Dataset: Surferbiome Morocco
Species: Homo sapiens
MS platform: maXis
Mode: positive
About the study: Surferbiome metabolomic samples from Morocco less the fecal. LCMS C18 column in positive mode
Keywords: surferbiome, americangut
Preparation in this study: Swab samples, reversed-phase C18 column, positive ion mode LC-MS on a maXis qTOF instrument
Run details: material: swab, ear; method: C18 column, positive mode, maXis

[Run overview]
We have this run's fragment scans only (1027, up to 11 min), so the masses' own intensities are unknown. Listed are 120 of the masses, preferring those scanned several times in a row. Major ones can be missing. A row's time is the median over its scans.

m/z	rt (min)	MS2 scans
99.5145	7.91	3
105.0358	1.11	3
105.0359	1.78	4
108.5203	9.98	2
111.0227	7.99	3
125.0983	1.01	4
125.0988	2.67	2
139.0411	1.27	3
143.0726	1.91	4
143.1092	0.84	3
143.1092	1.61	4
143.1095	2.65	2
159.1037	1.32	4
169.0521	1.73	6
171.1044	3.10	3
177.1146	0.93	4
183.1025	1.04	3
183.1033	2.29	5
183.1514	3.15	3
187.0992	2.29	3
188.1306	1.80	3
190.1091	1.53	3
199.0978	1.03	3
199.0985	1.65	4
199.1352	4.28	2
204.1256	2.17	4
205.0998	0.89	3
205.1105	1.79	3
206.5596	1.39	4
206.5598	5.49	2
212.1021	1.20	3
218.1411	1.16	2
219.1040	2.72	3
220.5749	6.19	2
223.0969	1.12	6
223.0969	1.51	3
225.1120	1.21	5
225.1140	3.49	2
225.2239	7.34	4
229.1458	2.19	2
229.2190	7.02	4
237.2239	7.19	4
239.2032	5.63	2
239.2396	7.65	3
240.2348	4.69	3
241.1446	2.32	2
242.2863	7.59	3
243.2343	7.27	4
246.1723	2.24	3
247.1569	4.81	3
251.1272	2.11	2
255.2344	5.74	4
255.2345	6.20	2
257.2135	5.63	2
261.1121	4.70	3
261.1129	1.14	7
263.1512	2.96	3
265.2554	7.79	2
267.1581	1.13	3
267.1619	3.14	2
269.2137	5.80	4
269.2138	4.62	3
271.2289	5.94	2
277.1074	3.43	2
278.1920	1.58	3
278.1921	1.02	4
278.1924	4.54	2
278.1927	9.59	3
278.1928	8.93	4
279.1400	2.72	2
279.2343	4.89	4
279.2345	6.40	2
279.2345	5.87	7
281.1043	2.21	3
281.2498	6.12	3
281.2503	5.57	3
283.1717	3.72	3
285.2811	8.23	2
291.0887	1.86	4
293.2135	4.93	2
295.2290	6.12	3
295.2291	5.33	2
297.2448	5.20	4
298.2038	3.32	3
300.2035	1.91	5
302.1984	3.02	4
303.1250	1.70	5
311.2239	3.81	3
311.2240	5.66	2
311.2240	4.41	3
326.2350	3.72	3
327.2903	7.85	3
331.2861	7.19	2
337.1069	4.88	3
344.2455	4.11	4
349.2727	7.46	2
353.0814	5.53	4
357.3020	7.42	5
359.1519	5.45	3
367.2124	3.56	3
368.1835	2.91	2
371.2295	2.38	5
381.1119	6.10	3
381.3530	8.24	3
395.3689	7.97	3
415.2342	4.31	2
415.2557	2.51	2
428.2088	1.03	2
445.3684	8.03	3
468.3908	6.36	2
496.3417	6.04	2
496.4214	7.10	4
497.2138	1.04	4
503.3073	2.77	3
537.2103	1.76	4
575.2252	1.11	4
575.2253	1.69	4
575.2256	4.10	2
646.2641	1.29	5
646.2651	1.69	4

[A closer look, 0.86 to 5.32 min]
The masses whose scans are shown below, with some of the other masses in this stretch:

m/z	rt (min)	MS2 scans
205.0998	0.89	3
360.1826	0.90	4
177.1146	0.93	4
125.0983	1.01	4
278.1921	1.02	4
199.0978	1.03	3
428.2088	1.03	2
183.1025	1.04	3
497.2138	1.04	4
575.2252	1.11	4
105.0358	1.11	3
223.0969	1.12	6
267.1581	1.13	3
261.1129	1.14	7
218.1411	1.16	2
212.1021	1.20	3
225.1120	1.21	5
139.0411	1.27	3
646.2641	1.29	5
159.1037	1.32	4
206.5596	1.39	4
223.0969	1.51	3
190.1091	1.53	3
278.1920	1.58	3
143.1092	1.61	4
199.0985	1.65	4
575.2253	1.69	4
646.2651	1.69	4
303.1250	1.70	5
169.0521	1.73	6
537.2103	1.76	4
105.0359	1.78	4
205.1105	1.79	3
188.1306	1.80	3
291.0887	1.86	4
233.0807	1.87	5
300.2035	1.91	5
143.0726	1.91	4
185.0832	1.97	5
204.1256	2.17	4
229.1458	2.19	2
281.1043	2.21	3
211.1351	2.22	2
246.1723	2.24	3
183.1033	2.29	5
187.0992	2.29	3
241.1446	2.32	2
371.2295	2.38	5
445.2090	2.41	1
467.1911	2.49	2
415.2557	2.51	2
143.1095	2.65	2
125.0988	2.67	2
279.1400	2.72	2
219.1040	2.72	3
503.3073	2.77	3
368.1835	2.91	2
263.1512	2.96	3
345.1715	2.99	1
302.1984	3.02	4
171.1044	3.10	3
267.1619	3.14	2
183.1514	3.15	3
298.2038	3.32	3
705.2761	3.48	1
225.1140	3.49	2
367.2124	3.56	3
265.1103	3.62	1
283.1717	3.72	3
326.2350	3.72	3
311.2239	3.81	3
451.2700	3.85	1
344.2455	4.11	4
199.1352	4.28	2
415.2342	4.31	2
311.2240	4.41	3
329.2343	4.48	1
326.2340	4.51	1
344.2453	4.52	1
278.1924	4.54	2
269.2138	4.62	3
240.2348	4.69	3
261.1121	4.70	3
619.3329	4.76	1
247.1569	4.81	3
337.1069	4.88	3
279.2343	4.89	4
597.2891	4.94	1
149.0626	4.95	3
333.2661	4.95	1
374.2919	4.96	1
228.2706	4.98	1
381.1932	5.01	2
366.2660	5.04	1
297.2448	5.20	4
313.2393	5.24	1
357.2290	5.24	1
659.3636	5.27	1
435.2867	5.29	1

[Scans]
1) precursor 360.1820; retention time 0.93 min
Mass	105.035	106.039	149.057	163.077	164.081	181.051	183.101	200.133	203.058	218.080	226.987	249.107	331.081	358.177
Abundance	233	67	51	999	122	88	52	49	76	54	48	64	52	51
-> The ion is C20H26NO5+.
Peaks:
- m/z 105.035 C7H5O+
- m/z 163.077 C10H11O2+
- m/z 181.051 C9H9O4+

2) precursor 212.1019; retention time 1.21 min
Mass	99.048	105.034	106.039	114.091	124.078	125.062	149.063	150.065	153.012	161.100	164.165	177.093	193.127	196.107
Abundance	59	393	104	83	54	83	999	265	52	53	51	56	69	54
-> Formula: undetermined. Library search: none.

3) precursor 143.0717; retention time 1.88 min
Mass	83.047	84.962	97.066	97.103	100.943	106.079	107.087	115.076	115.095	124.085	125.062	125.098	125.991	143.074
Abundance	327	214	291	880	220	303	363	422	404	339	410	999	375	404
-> Ion C7H11O3+, likely [M+H]+ of C7H10O3; structure open. Much of the strong signal is not assigned to this ion.

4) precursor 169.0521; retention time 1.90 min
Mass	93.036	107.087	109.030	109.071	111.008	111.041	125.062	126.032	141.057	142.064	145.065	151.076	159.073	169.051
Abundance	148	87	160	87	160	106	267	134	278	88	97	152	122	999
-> Tentative composition C8H9O4+. A better scan would help confirm this.

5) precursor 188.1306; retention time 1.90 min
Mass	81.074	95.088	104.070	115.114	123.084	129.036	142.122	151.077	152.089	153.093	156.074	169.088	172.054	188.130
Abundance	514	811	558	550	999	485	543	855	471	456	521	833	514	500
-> Tentative composition C9H18NO3+. Much of the strong signal is not assigned to this ion.

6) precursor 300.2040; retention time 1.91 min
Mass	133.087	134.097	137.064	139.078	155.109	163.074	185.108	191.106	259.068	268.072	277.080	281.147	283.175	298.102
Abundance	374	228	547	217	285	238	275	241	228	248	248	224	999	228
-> Tentative composition C12H30NO7+. A better scan would help confirm this. Much of the strong signal is not assigned to this ion.

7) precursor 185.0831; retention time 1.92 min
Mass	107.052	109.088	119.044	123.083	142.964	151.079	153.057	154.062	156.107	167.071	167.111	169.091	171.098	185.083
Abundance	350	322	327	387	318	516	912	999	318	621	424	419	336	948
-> Tentative composition C9H13O4+. Much of the strong signal is not assigned to this ion.

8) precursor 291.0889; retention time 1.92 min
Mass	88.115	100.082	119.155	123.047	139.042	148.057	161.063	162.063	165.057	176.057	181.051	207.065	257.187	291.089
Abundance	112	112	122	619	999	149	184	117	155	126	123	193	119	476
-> The ion is C15H15O6+. Much of the strong signal is not assigned to this ion.

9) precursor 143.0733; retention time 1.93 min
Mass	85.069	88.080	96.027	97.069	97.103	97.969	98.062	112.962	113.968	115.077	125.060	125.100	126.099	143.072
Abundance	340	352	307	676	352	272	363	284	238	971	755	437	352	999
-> Losses from the precursor: CH2O2 to 97.069. Formula: undetermined. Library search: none.

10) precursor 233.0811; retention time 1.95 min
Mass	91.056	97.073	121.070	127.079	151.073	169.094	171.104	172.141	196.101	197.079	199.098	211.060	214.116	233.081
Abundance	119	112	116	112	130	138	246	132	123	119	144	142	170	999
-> Tentative composition C11H14NaO4+. This ion alone may not settle the call. Much of the strong signal is not assigned to this ion.

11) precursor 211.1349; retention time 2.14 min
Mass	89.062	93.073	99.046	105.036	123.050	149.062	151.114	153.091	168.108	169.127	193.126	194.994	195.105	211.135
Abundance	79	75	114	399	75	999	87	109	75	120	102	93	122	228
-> The ion is C12H19O3+.
Peaks:
- m/z 99.046 C5H7O2+
- m/z 105.036 C7H5O+
- m/z 149.062 C9H9O2+
- m/z 151.114 C10H15O+
- m/z 153.091 C9H13O2+
- m/z 195.105 C11H15O3+
- m/z 211.135 C12H19O3+ (precursor)

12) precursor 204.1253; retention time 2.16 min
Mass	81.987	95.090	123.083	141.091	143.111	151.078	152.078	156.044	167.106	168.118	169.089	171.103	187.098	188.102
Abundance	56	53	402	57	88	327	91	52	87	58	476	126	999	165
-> Ion C9H18NO4+, likely [M+NH4]+ of C9H14O4; structure open.
Peaks:
- m/z 123.083 C8H11O+
- m/z 141.091 C8H13O2+
- m/z 151.078 C9H11O2+
- m/z 169.089 C9H13O3+
- m/z 187.098 C9H15O4+

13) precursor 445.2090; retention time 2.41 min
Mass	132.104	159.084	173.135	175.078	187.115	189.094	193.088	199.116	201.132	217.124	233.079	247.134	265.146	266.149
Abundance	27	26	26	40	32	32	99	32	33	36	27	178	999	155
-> [M+H]+ of C21H32O10; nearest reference CC(C=CC1(O)C2(C)COC1(C)CC(OC1OC(CO)C(O)C(O)C1O)C2)=CC(=O)O, or a close isomer.
Peaks:
- m/z 173.135 C13H17+
- m/z 175.078 C11H11O2+
- m/z 187.115 C13H15O+
- m/z 189.094 C12H13O2+
- m/z 193.088 C11H13O3+
- m/z 217.124 C14H17O2+
- m/z 247.134 C15H19O3+
- m/z 265.146 C15H21O4+

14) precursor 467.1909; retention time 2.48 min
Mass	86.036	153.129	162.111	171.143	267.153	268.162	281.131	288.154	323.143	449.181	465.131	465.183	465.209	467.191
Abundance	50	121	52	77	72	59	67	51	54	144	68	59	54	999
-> Comes out with scan 13, and the two masses fit one molecule, C21H32O10, as [M+H]+ there and [M+Na]+ here. So this ion is probably C21H32NaO10+.

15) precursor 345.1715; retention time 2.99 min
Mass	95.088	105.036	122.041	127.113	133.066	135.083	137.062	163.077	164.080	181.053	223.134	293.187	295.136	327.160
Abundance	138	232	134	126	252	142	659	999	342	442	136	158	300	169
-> The ion is C20H25O5+.
Peaks:
- m/z 105.036 C7H5O+
- m/z 127.113 C8H15O+
- m/z 133.066 C9H9O+
- m/z 135.083 C9H11O+
- m/z 137.062 C8H9O2+
- m/z 163.077 C10H11O2+
- m/z 181.053 C9H9O4+
- m/z 223.134 C13H19O3+
- m/z 295.136 C19H19O3+
- m/z 327.160 C20H23O4+
Ranked candidates:
- Secoisolariciresinol, COc1cc(CC(CO)C(CO)Cc2ccc(O)c(OC)c2)ccc1O as [M+H-H2O]+ 0.25
- 3,4-Divanillyltetrahydrofuran, COc1cc(CC2COCC2Cc2ccc(O)c(OC)c2)ccc1O as [M+H]+ 0.08
- other 0.67

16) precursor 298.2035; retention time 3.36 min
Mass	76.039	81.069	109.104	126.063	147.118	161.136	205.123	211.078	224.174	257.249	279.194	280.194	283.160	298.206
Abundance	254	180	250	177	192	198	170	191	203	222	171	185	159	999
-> The ion is C16H28NO4+.

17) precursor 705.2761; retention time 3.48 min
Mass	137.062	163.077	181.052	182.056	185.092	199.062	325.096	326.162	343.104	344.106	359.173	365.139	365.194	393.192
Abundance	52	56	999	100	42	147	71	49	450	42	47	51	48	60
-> Ion C35H45O15+, likely [M+H]+ of C35H44O15; structure open.
Peaks:
- m/z 137.062 C8H9O2+
- m/z 163.077 C10H11O2+
- m/z 181.052 C9H9O4+
- m/z 199.062 C9H11O5+
- m/z 325.096 C15H17O8+
- m/z 343.104 C15H19O9+
- m/z 359.173 C17H27O8+
- m/z 365.194 C27H25O+
- m/z 393.192 C21H29O7+
Ranked candidates for C35H44O15 [M+H]+:
- COc1cc(CC(CO)C(CO)Cc2ccc(OC3OC(COC(=O)c4cc(OC)c(O)c(OC)c4)C(O)C(O)C3O)c(OC)c2)ccc1O (in silico) 0.16
- other 0.84

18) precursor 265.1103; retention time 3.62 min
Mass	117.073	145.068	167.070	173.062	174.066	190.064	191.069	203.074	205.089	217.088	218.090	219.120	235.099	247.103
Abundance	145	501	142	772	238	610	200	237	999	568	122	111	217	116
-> The ion is C14H17O5+.
Peaks:
- m/z 145.068 C10H9O+
- m/z 167.070 C9H11O3+
- m/z 173.062 C11H9O2+
- m/z 203.074 C12H11O3+
- m/z 205.089 C12H13O3+
- m/z 217.088 C13H13O3+
- m/z 235.099 C13H15O4+

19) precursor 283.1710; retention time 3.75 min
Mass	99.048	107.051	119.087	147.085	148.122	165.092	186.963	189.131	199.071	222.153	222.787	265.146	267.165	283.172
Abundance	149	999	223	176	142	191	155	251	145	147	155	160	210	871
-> Tentative composition C19H23O2+. Much of the strong signal is not assigned to this ion.

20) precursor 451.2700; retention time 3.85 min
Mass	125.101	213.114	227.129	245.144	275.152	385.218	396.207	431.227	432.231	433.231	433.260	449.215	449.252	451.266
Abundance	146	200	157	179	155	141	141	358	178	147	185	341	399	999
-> Losses from the precursor: H2O to 433.260. Formula: undetermined. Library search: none.

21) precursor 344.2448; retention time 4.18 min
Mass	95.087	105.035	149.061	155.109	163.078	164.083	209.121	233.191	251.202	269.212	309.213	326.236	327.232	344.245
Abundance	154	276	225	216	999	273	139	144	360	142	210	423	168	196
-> Tentative composition C18H34NO5+.
Peaks:
- m/z 95.087 C7H11+
- m/z 105.035 C7H5O+
- m/z 149.061 C9H9O2+
- m/z 155.109 C9H15O2+
- m/z 163.078 C10H11O2+
- m/z 233.191 C16H25O+
- m/z 251.202 C16H27O2+
- m/z 269.212 C16H29O3+
- m/z 326.236 C18H32NO4+
- m/z 344.245 C18H34NO5+ (precursor)

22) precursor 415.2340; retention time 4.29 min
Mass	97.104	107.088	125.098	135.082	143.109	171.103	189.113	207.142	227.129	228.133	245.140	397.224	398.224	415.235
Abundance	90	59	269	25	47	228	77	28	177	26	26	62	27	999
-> The ion is C21H35O8+.
Peaks:
- m/z 107.088 C8H11+
- m/z 125.098 C8H13O+
- m/z 135.082 C9H11O+
- m/z 143.109 C8H15O2+
- m/z 171.103 C9H15O3+
- m/z 189.113 C9H17O4+
- m/z 227.129 C12H19O4+
- m/z 245.140 C12H21O5+
- m/z 397.224 C21H33O7+
- m/z 415.235 C21H35O8+ (precursor)

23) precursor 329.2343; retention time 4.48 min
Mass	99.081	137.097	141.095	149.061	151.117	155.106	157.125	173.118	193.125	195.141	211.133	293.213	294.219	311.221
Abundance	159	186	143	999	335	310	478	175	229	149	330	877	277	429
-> The ion is C18H33O5+.
Peaks:
- m/z 99.081 C6H11O+
- m/z 137.097 C9H13O+
- m/z 149.061 C9H9O2+
- m/z 173.118 C9H17O3+
- m/z 195.141 C12H19O2+
- m/z 211.133 C12H19O3+
- m/z 293.213 C18H29O3+
- m/z 311.221 C18H31O4+

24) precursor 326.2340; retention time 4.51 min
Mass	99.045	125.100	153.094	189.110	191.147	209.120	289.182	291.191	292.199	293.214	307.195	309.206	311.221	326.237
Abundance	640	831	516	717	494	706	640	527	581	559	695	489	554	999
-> Tentative composition C18H32NO4+. A better scan would help confirm this. Much of the strong signal is not assigned to this ion.

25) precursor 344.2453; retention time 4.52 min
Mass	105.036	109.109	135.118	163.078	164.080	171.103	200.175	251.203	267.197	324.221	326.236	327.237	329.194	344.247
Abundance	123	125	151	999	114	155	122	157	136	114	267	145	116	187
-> Tentative composition C18H34NO5+.
Peaks:
- m/z 105.036 C7H5O+
- m/z 135.118 C10H15+
- m/z 163.078 C10H11O2+
- m/z 171.103 C9H15O3+
- m/z 251.203 C16H27O2+
- m/z 267.197 C16H27O3+
- m/z 326.236 C18H32NO4+
- m/z 344.247 C18H34NO5+ (precursor)

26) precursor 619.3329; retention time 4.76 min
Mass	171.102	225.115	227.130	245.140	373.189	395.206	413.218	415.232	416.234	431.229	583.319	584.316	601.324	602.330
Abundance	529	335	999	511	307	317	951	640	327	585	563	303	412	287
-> Losses from the precursor: H2O to 601.324. Formula: undetermined. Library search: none.

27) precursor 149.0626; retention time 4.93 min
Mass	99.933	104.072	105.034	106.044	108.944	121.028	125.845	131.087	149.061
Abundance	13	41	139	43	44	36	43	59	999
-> Formula: undetermined. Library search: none.

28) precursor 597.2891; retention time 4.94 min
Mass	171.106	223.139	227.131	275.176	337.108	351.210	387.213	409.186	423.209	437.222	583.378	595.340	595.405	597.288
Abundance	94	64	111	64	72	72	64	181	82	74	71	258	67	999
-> Tentative composition C28H46NaO12+. This ion alone may not settle the call.

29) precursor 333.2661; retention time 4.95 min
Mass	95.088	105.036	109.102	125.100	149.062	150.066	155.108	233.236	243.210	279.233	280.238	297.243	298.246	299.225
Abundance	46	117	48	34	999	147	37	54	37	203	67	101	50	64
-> Losses from the precursor: 2 H2O to 297.243, 3 H2O to 279.233. Ranked ion formulas (unconfirmed): C18H37O5+, score 0.44. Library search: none.

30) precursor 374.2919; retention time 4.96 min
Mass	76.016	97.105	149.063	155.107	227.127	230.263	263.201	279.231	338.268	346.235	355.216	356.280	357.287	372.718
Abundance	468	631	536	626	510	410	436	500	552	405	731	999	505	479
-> Tentative composition C20H40NO5+.

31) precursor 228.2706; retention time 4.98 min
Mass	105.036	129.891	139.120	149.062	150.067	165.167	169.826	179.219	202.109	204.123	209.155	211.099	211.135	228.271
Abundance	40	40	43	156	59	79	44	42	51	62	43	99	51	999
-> Formula: undetermined. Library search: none.

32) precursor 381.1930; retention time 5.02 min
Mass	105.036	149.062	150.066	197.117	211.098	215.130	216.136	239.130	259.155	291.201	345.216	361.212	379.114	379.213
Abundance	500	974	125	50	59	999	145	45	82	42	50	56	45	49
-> Ion C20H29O7+, likely [M+H]+ of C20H28O7; structure open.
Peaks:
- m/z 105.036 C7H5O+
- m/z 149.062 C9H9O2+
- m/z 197.117 C11H17O3+
- m/z 211.098 C11H15O4+
- m/z 215.130 C11H19O4+
- m/z 239.130 C13H19O4+
- m/z 259.155 C13H23O5+
- m/z 291.201 C18H27O3+
Ranked candidates for C20H28O7 [M+H]+:
- O=C(O)CCCCCCCC(=O)OCCOCCOC(=O)c1ccccc1 (in silico) 0.20
- other 0.80

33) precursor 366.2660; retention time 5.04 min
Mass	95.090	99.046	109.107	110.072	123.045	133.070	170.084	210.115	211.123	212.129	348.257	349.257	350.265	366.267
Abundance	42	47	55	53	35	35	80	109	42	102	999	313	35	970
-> Tentative composition C21H36NO4+.
Peaks:
- m/z 99.046 C5H7O2+
- m/z 170.084 C8H12NO3+
- m/z 210.115 C11H16NO3+
- m/z 212.129 C11H18NO3+
- m/z 348.257 C21H34NO3+
- m/z 366.267 C21H36NO4+ (precursor)

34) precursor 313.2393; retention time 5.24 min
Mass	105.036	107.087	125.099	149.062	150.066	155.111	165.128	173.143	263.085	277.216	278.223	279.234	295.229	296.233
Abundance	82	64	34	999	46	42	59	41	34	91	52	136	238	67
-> Ion C18H33O4+, likely [M+H]+ of C18H32O4; structure open.
Peaks:
- m/z 105.036 C7H5O+
- m/z 107.087 C8H11+
- m/z 149.062 C9H9O2+
- m/z 165.128 C11H17O+
- m/z 277.216 C18H29O2+
- m/z 295.229 C18H31O3+

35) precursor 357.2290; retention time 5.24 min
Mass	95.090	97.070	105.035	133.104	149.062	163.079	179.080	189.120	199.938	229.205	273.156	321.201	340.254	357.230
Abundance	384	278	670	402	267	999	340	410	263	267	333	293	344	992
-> Formula: undetermined. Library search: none.

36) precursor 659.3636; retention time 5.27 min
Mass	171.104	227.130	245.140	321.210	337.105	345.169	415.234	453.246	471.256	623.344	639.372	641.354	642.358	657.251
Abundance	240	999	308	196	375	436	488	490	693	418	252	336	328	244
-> Losses from the precursor: H2O to 641.354, 2 H2O to 623.344. Ranked ion formulas (unconfirmed): C41H47N4O4+, score 0.10. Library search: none.

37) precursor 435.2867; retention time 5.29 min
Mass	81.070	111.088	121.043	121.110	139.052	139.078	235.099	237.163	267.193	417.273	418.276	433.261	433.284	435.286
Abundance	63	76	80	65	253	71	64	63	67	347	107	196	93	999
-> Formula: undetermined. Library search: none.

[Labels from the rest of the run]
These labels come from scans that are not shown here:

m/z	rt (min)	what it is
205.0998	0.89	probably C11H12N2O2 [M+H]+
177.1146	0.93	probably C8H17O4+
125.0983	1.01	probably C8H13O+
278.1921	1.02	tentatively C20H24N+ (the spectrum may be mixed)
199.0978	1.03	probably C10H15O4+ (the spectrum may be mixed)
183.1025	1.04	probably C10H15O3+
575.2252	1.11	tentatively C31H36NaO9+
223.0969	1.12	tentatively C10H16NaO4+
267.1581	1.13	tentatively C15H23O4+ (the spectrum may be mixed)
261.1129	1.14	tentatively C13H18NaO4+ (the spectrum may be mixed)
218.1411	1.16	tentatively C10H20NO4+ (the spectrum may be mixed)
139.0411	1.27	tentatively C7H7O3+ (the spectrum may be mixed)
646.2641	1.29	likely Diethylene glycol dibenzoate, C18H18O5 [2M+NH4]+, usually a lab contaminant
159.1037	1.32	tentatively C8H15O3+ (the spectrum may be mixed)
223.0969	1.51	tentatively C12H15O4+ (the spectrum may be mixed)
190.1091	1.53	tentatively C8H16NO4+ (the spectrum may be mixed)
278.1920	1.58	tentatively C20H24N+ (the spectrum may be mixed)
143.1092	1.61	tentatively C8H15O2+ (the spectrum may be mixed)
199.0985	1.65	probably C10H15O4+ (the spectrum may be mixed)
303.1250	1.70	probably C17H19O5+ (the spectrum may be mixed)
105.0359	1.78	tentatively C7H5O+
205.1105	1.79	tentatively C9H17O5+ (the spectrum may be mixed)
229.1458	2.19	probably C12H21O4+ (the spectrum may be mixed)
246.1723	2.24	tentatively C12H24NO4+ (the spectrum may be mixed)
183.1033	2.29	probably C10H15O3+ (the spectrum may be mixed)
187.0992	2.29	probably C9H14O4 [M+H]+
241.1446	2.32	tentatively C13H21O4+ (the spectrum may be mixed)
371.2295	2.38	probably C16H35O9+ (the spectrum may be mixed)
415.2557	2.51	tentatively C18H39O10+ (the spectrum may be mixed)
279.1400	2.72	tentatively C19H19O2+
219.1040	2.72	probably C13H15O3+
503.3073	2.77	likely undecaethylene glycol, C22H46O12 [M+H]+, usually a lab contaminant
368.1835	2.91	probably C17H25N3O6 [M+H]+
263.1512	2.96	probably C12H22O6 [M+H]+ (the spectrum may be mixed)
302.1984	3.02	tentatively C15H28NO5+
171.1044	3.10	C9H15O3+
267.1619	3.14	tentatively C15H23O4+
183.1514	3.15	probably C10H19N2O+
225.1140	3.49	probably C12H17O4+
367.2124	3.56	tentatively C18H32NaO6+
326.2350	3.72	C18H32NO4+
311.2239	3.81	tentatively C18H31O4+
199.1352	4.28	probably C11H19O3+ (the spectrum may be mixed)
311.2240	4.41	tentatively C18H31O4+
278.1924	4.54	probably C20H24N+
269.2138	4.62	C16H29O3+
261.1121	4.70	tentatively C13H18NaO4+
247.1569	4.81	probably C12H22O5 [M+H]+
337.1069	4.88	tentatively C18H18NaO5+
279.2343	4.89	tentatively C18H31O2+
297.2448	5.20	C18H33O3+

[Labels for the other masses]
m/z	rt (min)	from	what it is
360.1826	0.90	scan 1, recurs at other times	C20H26NO5+ (perhaps background, or a peak's tail)
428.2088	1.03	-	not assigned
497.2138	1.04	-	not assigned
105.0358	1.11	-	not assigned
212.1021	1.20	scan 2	not assigned
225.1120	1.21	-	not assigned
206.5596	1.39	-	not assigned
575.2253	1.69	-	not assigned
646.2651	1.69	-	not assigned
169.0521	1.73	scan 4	tentatively C8H9O4+
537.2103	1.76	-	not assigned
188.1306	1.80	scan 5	tentatively C9H18NO3+ (the spectrum may be mixed)
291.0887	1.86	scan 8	probably C15H15O6+ (the spectrum may be mixed)
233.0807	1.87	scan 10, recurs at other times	tentatively C11H14NaO4+ (the spectrum may be mixed) (perhaps background, or a peak's tail)
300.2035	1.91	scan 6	tentatively C12H30NO7+ (the spectrum may be mixed)
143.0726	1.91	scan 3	probably C7H10O3 [M+H]+ (the spectrum may be mixed)
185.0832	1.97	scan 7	tentatively C9H13O4+ (the spectrum may be mixed)
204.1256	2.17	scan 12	probably C9H14O4 [M+NH4]+
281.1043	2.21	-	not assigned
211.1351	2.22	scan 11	C12H19O3+
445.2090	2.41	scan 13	tentatively CC(C=CC1(O)C2(C)COC1(C)CC(OC1OC(CO)C(O)C(O)C1O)C2)=CC(=O)O or an isomer, C21H32O10 [M+H]+
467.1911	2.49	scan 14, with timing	probably [M+Na]+ of the molecule that gives 445.2090 (C21H32O10)
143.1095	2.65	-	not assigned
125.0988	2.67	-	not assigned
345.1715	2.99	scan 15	C20H25O5+
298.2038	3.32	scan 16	probably C16H28NO4+
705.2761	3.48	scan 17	probably C35H44O15 [M+H]+
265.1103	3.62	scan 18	C14H17O5+
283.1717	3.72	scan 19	tentatively C19H23O2+ (the spectrum may be mixed)
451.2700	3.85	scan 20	not assigned
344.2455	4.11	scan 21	tentatively C18H34NO5+
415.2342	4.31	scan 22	C21H35O8+
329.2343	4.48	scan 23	C18H33O5+
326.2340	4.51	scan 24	tentatively C18H32NO4+ (the spectrum may be mixed)
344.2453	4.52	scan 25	tentatively C18H34NO5+
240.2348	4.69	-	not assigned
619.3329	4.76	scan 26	not assigned
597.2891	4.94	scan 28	tentatively C28H46NaO12+
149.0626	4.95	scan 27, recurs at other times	not assigned (perhaps background, or a peak's tail)
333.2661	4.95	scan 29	not assigned
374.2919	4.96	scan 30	tentatively C20H40NO5+
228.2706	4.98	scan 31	not assigned
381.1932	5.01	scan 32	probably C20H28O7 [M+H]+
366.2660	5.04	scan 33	tentatively C21H36NO4+
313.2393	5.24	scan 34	probably C18H32O4 [M+H]+
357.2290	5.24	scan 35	not assigned
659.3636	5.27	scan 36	not assigned
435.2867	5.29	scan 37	not assigned

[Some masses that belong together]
- At 2.41 min, 2 masses probably come from one molecule, tentatively CC(C=CC1(O)C2(C)COC1(C)CC(OC1OC(CO)C(O)C(O)C1O)C2)=CC(=O)O or an isomer (C21H32O10): 445.2090 [M+H]+ and 467.1911 [M+Na]+.